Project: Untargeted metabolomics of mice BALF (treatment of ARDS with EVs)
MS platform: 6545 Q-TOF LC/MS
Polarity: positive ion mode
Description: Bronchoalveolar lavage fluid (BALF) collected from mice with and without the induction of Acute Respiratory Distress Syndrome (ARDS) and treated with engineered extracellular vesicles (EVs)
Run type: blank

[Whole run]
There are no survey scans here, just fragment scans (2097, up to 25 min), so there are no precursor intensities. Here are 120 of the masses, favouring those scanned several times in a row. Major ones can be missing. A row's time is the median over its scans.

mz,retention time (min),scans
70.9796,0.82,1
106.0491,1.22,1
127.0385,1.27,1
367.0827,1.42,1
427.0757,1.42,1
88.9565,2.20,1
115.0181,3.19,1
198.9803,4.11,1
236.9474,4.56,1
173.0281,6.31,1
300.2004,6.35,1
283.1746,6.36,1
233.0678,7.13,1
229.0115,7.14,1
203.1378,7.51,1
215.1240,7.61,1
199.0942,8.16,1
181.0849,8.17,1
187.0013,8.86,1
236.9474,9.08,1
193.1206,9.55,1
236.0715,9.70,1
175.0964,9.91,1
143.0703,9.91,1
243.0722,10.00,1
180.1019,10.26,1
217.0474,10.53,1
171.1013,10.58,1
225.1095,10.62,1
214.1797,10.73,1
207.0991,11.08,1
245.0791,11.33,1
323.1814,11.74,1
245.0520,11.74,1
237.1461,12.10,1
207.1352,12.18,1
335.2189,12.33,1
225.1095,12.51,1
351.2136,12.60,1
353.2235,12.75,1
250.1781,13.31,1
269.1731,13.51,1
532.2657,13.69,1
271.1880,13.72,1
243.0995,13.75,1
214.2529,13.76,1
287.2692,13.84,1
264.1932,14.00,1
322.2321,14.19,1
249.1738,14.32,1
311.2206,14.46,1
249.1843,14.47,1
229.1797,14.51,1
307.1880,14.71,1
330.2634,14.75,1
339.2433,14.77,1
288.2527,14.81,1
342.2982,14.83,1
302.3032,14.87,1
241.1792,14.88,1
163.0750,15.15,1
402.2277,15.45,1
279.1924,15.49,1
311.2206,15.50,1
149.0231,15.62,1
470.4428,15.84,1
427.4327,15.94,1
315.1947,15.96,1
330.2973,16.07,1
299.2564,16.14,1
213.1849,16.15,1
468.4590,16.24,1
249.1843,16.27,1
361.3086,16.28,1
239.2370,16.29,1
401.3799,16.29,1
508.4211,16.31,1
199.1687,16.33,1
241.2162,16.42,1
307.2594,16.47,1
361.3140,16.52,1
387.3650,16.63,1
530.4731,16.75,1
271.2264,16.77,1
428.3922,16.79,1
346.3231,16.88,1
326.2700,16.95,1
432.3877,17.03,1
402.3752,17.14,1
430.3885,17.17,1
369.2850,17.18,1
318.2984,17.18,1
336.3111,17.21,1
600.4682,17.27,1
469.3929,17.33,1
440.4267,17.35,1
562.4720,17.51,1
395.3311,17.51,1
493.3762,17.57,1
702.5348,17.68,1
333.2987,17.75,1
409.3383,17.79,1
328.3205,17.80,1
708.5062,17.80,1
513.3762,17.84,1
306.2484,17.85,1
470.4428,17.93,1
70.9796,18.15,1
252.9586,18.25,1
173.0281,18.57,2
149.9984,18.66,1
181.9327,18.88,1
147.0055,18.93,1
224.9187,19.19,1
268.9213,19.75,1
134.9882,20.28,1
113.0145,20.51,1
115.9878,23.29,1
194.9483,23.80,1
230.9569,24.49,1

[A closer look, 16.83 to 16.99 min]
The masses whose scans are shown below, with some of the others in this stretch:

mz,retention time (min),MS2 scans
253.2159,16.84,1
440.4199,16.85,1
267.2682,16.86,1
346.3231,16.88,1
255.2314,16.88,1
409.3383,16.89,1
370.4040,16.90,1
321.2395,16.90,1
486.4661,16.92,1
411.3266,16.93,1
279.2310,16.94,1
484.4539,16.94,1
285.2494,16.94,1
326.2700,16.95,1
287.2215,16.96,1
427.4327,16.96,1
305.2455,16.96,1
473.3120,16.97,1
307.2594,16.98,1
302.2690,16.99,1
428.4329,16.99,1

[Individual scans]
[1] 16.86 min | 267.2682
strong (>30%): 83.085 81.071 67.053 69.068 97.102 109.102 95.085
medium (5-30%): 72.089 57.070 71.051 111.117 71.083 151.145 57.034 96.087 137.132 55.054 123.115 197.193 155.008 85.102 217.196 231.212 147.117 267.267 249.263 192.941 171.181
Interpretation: The ion is C18H35O+. (p = 1.00).
Annotated peaks:
  267.267 C18H35O+ precursor
  137.132 C10H17+
  111.117 C8H15+
  109.102 C8H13+
  97.102 C7H13+
  95.085 C7H11+
  85.102 C6H13+
  83.085 C6H11+
  81.071 C6H9+
  67.053 C5H7+
  57.070 C4H9+
  57.034 C3H5O+
  55.054 C4H7+

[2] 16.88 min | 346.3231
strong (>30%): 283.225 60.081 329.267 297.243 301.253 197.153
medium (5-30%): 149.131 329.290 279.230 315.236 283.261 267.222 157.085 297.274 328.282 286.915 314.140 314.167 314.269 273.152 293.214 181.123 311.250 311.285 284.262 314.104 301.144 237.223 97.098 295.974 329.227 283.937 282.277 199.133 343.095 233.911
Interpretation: Neutral losses: H2O + NH3 to 311.285. Fragments with one fitting formula: 60.081 C3H10N+.

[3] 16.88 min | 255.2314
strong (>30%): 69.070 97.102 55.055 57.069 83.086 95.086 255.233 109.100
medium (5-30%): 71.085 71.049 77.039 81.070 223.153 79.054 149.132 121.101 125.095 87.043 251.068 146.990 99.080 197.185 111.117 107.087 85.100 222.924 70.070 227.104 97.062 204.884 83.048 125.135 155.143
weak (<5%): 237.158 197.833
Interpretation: The ion is C16H31O2+. (p = 1.00).
Annotated peaks:
  255.233 C16H31O2+ precursor
  155.143 C10H19O+
  125.095 C8H13O+
  121.101 C9H13+
  111.117 C8H15+
  107.087 C8H11+
  99.080 C6H11O+
  97.102 C7H13+
  95.086 C7H11+
  87.043 C4H7O2+
  85.100 C6H13+
  83.086 C6H11+
  81.070 C6H9+
  79.054 C6H7+
  77.039 C6H5+
  71.085 C5H11+
  71.049 C4H7O+
  69.070 C5H9+
  55.055 C4H7+

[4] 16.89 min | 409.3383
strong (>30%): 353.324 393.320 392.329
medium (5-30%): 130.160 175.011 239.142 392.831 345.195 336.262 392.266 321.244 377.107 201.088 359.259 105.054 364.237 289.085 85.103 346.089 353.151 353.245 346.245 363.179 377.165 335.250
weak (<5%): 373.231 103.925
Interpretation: Fragments with one fitting formula: 130.160 C8H20N+, 105.054 C4H9O3+.

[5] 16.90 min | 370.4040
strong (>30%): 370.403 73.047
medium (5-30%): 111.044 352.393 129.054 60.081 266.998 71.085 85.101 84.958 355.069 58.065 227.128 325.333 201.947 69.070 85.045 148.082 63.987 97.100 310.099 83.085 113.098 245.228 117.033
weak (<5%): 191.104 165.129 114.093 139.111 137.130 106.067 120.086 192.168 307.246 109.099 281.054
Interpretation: Neutral losses: H2O to 352.393. Fragments with one fitting formula: 165.129 C11H17O+, 114.093 C6H12NO+, 85.101 C6H13+, 83.085 C6H11+, 71.085 C5H11+, 69.070 C5H9+, 60.081 C3H10N+, 58.065 C3H8N+.

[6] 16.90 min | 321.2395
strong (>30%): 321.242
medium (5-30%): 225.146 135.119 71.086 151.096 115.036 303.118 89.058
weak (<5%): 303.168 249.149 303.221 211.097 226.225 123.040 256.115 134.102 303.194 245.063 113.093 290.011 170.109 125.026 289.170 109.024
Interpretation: Tentative composition C18H34NaO3+. Another ion of the same compound would help confirm this.

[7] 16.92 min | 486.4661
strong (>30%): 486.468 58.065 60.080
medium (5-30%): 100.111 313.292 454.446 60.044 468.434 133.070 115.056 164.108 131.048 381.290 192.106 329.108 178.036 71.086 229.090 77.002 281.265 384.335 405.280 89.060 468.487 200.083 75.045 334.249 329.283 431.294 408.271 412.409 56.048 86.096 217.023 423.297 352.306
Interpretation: Fragments with one fitting formula: 164.108 C10H14NO+, 115.056 C9H7+, 100.111 C6H14N+, 89.060 C4H9O2+, 86.096 C5H12N+, 75.045 C3H7O2+, 71.086 C5H11+, 60.044 C2H6NO+, 58.065 C3H8N+. Possible markers: 89.060 (polyethylene glycol unit).

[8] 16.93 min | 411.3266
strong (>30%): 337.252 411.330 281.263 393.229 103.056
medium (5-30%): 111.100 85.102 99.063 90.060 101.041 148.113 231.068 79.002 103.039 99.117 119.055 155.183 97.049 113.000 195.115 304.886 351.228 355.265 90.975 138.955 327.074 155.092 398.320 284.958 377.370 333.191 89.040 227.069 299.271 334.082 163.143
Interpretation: Tentative composition C28H43O2+. Much of the strong signal is not assigned to this ion.

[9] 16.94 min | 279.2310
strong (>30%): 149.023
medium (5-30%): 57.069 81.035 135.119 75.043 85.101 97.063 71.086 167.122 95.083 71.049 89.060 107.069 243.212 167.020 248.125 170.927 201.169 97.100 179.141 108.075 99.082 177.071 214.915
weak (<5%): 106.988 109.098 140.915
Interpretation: Tentative composition C16H32NaO2+. Another ion of the same compound would help confirm this.

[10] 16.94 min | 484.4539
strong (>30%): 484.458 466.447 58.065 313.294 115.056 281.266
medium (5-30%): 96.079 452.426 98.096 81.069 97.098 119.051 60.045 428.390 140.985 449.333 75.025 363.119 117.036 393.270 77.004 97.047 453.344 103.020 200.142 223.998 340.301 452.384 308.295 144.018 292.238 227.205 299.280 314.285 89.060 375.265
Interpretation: Neutral losses: CH4O to 452.426, C4H8 to 428.390. Fragments with one fitting formula: 98.096 C6H12N+, 89.060 C4H9O2+, 60.045 C2H6NO+, 58.065 C3H8N+.

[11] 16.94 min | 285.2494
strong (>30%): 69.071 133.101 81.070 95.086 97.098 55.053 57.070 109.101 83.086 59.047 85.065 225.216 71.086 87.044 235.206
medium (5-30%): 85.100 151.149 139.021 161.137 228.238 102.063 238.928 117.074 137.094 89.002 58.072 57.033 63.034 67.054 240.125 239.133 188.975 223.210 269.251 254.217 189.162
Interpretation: Fragments with one fitting formula: 83.086 C6H11+, 81.070 C6H9+, 71.086 C5H11+, 69.071 C5H9+, 57.070 C4H9+, 57.033 C3H5O+.

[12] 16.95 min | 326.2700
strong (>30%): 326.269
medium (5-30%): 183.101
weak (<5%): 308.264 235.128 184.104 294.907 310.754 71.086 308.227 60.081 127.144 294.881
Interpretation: Tentative composition C19H36NO3+. (p = 0.84).
Annotated peaks:
  326.269 C19H36NO3+ precursor
  183.101 C10H15O3+
  71.086 C5H11+
  60.081 C3H10N+

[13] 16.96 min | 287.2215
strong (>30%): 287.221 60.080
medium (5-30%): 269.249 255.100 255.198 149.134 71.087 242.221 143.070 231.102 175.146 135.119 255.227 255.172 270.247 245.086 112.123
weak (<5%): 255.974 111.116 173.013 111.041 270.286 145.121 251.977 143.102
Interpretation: Fragments with one fitting formula: 111.116 C8H15+, 71.087 C5H11+.

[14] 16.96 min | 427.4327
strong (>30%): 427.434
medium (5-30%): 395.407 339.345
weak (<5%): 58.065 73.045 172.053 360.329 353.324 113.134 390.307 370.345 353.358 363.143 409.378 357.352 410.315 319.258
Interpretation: Neutral losses: CH4O to 395.407. Fragments with one fitting formula: 58.065 C3H8N+.

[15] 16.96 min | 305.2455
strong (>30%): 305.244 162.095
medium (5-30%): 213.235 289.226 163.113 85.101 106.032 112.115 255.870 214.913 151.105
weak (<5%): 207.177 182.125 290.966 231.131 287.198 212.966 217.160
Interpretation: Tentative composition C18H34NaO2+. Another ion of the same compound would help confirm this.

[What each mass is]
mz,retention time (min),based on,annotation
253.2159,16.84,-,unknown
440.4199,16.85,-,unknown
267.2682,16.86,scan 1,C18H35O+
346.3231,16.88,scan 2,unknown
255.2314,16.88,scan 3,C16H31O2+
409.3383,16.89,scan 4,unknown
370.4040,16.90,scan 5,unknown
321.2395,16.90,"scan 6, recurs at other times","tentatively C18H34NaO3+ (perhaps background, or a peak's tail)"
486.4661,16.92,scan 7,unknown
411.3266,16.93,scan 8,tentatively C28H43O2+ (the spectrum may be mixed)
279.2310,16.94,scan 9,tentatively C16H32NaO2+
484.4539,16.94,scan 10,unknown
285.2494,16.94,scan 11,unknown
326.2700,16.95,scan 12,tentatively C19H36NO3+
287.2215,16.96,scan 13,unknown
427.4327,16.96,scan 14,unknown
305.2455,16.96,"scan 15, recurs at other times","tentatively C18H34NaO2+ (perhaps background, or a peak's tail)"
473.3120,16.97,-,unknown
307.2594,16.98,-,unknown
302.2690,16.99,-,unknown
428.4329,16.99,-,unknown